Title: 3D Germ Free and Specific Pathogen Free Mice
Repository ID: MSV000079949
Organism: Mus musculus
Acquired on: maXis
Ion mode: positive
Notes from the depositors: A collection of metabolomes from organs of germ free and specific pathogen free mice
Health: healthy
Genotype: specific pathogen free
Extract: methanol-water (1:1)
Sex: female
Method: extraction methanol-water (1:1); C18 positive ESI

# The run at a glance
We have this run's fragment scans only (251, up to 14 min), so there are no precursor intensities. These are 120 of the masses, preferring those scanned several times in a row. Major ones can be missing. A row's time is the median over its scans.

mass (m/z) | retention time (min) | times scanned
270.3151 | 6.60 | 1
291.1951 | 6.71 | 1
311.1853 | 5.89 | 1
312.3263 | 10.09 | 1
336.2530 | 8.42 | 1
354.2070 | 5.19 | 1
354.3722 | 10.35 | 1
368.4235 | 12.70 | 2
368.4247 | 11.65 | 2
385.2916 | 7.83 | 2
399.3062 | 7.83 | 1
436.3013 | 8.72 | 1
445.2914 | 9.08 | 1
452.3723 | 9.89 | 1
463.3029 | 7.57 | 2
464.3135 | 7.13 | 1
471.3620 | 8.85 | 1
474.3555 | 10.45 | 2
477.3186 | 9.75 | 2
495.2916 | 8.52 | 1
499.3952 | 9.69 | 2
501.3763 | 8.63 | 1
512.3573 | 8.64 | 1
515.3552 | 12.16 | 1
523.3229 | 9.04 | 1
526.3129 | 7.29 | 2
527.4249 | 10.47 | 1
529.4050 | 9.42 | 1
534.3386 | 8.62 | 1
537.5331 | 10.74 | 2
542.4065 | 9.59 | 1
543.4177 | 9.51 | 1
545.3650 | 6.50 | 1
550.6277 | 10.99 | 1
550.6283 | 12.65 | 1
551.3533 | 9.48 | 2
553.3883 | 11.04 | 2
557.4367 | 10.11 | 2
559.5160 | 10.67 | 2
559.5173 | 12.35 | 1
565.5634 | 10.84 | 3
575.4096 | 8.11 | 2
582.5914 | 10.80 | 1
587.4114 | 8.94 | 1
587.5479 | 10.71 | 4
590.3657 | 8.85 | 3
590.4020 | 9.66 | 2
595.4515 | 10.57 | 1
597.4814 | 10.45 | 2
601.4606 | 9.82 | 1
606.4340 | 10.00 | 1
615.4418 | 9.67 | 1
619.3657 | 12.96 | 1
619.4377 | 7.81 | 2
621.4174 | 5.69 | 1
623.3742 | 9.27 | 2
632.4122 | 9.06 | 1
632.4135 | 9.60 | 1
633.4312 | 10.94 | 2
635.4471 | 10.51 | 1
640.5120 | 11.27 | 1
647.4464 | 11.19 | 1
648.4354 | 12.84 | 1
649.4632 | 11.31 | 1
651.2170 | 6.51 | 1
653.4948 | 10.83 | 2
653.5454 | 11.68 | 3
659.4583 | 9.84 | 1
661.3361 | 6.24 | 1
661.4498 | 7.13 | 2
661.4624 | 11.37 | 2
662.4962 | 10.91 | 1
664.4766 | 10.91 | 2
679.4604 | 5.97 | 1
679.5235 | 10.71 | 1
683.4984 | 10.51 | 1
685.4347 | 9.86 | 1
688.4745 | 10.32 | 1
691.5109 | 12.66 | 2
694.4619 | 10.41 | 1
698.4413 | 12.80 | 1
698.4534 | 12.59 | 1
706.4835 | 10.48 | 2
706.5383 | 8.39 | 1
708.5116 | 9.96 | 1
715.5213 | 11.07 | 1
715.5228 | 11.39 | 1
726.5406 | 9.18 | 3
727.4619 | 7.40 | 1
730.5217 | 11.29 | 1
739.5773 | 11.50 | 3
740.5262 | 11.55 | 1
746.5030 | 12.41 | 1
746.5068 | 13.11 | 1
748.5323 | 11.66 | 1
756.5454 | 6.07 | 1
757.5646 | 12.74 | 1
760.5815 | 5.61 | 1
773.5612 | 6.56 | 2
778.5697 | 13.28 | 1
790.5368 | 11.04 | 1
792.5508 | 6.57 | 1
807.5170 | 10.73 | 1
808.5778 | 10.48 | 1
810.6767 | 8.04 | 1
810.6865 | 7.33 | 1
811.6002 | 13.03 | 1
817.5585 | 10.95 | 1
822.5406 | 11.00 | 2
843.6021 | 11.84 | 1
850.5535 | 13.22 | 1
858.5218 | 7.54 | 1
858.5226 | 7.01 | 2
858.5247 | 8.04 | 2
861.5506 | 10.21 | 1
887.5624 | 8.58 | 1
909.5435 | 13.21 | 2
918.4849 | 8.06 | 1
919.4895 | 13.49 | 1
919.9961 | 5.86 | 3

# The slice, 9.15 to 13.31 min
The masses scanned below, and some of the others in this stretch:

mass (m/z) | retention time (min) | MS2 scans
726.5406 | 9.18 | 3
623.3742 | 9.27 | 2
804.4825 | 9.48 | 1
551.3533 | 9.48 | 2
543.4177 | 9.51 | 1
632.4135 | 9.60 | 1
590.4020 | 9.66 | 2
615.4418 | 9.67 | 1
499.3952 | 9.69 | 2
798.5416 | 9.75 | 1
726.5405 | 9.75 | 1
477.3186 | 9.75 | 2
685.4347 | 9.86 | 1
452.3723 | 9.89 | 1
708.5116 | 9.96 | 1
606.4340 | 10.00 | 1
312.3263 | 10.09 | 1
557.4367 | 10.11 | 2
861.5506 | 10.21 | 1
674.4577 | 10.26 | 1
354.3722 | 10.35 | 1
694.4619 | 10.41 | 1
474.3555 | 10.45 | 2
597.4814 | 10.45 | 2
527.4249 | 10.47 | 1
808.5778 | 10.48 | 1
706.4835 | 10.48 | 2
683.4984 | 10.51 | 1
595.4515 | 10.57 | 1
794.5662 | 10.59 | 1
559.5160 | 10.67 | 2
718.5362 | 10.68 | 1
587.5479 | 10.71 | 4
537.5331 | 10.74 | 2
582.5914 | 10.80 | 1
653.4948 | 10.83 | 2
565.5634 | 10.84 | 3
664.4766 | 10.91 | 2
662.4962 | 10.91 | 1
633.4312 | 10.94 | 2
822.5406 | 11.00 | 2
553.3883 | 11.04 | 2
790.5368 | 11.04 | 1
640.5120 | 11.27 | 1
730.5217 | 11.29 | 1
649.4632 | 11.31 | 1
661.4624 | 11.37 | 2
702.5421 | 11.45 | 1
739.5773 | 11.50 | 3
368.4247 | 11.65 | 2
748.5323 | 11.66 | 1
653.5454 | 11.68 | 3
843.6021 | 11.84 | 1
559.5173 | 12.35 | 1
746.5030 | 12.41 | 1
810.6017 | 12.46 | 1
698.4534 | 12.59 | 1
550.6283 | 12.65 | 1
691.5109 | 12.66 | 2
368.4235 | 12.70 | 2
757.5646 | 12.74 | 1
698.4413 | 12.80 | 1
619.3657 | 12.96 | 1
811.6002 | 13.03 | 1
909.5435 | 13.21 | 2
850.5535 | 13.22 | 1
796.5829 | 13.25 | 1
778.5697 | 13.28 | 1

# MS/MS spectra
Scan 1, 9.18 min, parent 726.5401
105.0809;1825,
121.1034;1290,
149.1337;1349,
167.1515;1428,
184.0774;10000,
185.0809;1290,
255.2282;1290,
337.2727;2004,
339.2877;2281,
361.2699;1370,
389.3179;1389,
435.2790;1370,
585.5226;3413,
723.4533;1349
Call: Best ion formula, uncertain: C41H77NO7P+.

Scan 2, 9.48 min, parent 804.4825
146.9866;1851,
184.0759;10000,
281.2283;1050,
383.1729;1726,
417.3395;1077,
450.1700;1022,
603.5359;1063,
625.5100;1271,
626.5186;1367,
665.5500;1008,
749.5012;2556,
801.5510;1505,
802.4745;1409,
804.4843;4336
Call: Best ion formula, uncertain: C44H71NO10P+.
Assigned peaks: 804.4843: precursor; 450.1700: C22H29NO7P+; 417.3395: C30H43N+•; 383.1729: C22H25NO5+•; 184.0759: C12H10NO+

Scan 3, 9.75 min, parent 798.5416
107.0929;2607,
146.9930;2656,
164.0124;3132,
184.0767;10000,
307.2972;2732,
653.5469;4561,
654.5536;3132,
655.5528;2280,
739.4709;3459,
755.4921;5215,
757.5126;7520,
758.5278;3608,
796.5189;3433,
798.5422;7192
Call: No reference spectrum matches. No confident formula. Neutral losses: C3H9N to 739.4709.

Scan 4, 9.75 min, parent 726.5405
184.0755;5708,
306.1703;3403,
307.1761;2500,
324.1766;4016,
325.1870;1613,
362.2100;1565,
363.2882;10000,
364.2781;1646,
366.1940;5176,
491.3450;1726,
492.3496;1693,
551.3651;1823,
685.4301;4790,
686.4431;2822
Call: Best ion formula, uncertain: C41H77NO7P+.
Assigned peaks: 366.1940: C20H31O4P+•; 363.2882: C23H39O3+; 306.1703: C17H24NO4+; 184.0755: C12H10NO+

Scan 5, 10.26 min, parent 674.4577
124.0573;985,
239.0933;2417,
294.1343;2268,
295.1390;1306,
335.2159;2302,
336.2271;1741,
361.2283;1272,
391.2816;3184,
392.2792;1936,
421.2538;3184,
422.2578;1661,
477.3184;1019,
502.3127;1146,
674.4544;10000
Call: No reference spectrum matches. No confident formula.

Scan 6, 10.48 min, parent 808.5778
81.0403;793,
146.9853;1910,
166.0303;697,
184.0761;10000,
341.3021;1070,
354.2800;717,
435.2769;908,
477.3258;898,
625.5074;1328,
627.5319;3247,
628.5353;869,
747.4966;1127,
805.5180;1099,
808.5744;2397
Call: Best ion formula, uncertain: C44H84NNaO8P+. Another ion of the same compound would help confirm this.
Assigned peaks: 808.5744: precursor; 354.2800: C24H36NO+; 184.0761: C12H10NO+

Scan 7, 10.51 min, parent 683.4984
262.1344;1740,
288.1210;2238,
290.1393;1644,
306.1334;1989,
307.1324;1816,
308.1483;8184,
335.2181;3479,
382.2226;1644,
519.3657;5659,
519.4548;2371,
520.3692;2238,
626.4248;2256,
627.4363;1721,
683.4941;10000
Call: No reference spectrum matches. No confident formula. Neutral losses: C4H8 to 627.4363.

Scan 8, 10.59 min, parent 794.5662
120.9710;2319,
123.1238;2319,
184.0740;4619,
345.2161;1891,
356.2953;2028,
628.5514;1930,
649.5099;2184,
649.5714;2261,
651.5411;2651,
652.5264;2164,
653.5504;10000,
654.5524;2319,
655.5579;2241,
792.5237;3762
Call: Best ion formula, uncertain: C45H81NO8P+.

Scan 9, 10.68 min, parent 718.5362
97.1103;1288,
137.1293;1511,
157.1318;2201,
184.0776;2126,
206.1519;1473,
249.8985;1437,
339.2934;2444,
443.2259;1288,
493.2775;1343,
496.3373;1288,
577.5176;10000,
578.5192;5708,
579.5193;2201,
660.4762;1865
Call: The ion is C39H77NO8P+. Likely class: Glycerophospholipids.
Assigned peaks: 577.5176: C37H69O4+; 496.3373: C24H51NO7P+; 339.2934: C24H37N+•

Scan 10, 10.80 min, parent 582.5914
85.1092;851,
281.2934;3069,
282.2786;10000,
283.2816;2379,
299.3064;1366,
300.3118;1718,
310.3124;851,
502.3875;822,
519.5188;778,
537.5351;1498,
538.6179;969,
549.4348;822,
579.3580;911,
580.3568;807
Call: The ion is C36H76N3O2+. Another ion of the same compound would help confirm this.
Assigned peaks: 537.5351: C34H69N2O2+ loss of C2H7N; 299.3064: C18H39N2O+; 282.2786: C18H36NO+; 281.2934: C18H37N2+

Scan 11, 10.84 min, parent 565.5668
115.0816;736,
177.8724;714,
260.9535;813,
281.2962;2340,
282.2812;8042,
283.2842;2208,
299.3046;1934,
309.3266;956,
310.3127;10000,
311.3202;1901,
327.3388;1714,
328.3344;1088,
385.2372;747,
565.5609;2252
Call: C36H73N2O2+; most likely C36H72N2O2 as [M+H]+. No structure assigned.

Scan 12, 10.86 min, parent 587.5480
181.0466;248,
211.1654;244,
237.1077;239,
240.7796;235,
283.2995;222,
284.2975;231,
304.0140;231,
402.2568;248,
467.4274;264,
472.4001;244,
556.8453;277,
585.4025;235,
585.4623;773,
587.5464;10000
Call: Best ion formula, uncertain: C36H72N2NaO2+. Another ion of the same compound would help confirm this.

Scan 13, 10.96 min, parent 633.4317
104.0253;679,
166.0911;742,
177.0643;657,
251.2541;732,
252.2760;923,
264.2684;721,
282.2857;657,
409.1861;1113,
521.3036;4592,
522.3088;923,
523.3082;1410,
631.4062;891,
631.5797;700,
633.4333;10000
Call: Best ion formula, uncertain: C35H62NaO8+. A better scan would help confirm this.

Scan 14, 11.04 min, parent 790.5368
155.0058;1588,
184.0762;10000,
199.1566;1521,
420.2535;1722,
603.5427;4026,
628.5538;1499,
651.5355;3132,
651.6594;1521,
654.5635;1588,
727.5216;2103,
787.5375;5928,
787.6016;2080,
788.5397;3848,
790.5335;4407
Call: Best ion formula, uncertain: C45H77NO8P+.

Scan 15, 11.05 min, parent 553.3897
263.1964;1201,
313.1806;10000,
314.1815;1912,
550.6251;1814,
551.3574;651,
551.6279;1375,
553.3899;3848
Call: Best ion formula, uncertain: C30H58NaO5S+. A better scan would help confirm this.
Possible structures for C30H58O5S [M+Na]+ (probability): Didodecyl 3,3'-sulphinylbispropionate, CCCCCCCCCCCCOC(=O)CC[S+]([O-])CCC(=O)OCCCCCCCCCCCC: 0.24; none of these: 0.76
Assigned peaks: 553.3899: precursor; 313.1806: C15H30NaO3S+

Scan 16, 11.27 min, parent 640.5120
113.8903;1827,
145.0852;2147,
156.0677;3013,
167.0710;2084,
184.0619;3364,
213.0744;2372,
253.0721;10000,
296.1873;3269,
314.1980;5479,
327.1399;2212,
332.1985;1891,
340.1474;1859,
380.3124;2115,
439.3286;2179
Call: Best ion formula, uncertain: C37H70NO7+. This spectrum alone may not be enough to confirm it.

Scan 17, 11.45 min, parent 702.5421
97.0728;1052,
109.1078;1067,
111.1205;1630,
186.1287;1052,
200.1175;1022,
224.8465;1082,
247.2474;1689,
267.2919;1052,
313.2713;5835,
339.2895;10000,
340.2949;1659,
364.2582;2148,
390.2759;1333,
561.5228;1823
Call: C39H77NO7P+; most likely C39H76NO7P as [M+H]+. No structure assigned.

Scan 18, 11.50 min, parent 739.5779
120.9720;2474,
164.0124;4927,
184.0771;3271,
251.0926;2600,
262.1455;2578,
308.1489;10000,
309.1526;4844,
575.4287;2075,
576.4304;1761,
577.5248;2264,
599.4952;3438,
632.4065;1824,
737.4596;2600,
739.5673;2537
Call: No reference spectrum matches. No confident formula. Neutral losses: C6H10O5 to 577.5248.

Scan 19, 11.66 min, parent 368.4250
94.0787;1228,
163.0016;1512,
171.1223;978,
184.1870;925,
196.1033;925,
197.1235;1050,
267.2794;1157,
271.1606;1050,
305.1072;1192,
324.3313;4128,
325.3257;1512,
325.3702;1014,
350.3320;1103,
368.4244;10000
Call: Best ion formula, uncertain: C25H54N+. A better scan would help confirm this.

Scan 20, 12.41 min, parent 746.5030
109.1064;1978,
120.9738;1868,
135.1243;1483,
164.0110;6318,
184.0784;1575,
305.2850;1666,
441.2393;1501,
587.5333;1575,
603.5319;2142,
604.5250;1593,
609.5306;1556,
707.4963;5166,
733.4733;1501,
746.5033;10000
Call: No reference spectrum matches. No confident formula.

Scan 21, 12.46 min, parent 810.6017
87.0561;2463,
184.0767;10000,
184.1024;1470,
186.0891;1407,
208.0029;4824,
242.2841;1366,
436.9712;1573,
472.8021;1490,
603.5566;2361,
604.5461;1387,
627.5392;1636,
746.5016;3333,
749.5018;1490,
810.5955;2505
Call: Likely the lipid PC 38:4 (C46H84NO8P, [M+H]+).
Assigned peaks: 810.5955: precursor; 627.5392: C44H69NO+•; 604.5461: C35H75NO4P+; 242.2841: C16H36N+; 186.0891: C5H17NO4P+; 184.0767: C12H10NO+

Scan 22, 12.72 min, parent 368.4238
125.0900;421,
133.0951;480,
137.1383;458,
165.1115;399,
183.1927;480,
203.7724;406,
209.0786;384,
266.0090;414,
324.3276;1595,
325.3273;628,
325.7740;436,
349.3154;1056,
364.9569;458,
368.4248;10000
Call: Best ion formula, uncertain: C25H54N+. A better scan would help confirm this.

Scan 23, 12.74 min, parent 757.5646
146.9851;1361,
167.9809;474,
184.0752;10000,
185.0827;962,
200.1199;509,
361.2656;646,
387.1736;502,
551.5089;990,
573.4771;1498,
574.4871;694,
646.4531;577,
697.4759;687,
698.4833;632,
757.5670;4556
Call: Tentatively the lipid SM 40:7;O2 (C45H79N2O6P, [M+H-H2O]+).
Assigned peaks: 757.5670: precursor; 184.0752: C12H10NO+; 146.9851: C4H4O4P+

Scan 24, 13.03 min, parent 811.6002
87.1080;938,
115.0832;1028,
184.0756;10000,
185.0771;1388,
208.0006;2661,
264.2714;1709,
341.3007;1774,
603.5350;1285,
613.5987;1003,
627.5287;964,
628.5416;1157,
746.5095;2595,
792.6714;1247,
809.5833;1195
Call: Best ion formula, uncertain: C46H85NO8P+. The selected precursor is its M+1 isotope peak.

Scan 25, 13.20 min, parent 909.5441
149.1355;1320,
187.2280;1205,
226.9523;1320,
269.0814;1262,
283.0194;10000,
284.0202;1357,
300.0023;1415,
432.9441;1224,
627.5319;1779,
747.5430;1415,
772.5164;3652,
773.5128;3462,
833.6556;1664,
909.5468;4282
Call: Likely the lipid PI 38:4 (C47H83O13P, [M+Na]+).
Assigned peaks: 909.5468: precursor; 772.5164: C45H72O10+•; 283.0194: C6H13NaO9P+; 269.0814: C16H13O4+

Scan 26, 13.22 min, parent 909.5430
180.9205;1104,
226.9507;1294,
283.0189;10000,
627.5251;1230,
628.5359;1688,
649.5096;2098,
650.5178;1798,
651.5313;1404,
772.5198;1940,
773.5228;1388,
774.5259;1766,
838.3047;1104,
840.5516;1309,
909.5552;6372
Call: Likely the lipid PI 38:4 (C47H83O13P, [M+Na]+).
Assigned peaks: 909.5552: precursor; 773.5228: C45H73O10+; 283.0189: C6H13NaO9P+

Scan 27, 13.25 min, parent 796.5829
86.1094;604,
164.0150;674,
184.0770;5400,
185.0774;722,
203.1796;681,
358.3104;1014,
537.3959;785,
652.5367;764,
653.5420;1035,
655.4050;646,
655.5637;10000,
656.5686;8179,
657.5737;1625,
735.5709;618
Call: The ion is C45H83NO8P+.
Assigned peaks: 735.5709: C44H80O6P+ loss of CH3NO2; 655.5637: C43H75O4+; 358.3104: C24H40NO+; 203.1796: C15H23+

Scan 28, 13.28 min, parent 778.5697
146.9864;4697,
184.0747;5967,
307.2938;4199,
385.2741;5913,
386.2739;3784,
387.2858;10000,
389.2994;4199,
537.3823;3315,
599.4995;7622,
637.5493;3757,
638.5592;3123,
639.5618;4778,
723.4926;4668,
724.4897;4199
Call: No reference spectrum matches. No confident formula. Neutral losses: C2H8NO4P to 637.5493.

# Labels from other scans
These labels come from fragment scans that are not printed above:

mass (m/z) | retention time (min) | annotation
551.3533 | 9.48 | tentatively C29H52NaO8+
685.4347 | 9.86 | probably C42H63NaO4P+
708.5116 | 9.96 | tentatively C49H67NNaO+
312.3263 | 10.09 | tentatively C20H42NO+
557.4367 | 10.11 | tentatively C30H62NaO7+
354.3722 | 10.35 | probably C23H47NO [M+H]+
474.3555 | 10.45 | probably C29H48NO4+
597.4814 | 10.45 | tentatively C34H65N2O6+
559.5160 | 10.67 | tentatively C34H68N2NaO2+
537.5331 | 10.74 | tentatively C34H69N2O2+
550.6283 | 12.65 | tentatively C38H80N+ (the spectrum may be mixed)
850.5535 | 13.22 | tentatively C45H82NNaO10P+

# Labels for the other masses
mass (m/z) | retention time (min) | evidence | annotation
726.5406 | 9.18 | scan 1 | tentatively C41H77NO7P+
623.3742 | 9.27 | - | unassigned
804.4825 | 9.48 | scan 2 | tentatively C44H71NO10P+
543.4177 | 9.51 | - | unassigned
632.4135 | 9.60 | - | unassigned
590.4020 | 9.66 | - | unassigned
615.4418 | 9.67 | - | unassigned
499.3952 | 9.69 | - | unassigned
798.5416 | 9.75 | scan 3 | unassigned
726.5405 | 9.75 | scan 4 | tentatively C41H77NO7P+
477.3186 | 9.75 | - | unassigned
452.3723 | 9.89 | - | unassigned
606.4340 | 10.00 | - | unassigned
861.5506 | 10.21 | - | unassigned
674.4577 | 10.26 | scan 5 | unassigned
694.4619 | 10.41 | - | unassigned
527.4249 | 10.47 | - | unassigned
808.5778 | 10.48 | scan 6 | tentatively C44H84NNaO8P+
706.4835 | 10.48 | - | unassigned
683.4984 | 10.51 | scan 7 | unassigned
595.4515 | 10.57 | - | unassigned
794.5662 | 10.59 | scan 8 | tentatively C45H81NO8P+
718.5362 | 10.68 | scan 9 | C39H77NO8P+
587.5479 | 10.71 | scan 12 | tentatively C36H72N2NaO2+
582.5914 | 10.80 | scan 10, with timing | probably [M+NH4]+ of the molecule that gives 565.5634 (C36H72N2O2)
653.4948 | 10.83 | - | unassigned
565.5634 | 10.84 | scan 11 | probably C36H72N2O2 [M+H]+
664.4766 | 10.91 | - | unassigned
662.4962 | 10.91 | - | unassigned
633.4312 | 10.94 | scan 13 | tentatively C35H62NaO8+
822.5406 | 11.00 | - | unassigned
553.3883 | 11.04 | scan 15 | tentatively C30H58NaO5S+
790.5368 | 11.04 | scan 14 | tentatively C45H77NO8P+
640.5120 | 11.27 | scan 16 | tentatively C37H70NO7+
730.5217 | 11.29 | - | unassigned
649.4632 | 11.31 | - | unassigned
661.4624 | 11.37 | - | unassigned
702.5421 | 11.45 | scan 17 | probably C39H76NO7P [M+H]+
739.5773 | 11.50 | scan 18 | unassigned
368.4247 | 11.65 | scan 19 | tentatively C25H54N+
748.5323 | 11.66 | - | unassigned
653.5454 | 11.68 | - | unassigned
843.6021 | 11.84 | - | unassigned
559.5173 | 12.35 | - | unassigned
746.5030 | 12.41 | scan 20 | unassigned
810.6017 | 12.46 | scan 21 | likely PC 38:4, C46H84NO8P [M+H]+
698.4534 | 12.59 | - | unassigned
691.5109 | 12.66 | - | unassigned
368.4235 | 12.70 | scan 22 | tentatively C25H54N+
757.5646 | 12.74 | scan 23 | tentatively SM 40:7;O2, C45H79N2O6P [M+H-H2O]+
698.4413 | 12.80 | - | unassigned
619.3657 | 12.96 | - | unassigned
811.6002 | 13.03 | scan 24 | perhaps an isotope peak of C46H85NO8P+
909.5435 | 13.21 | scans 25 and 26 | likely PI 38:4, C47H83O13P [M+Na]+
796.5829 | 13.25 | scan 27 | C45H83NO8P+
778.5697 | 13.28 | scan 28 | unassigned

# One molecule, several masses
- At 10.84 min, 2 masses probably come from one molecule, C36H72N2O2: 565.5634 [M+H]+ and 582.5914 [M+NH4]+.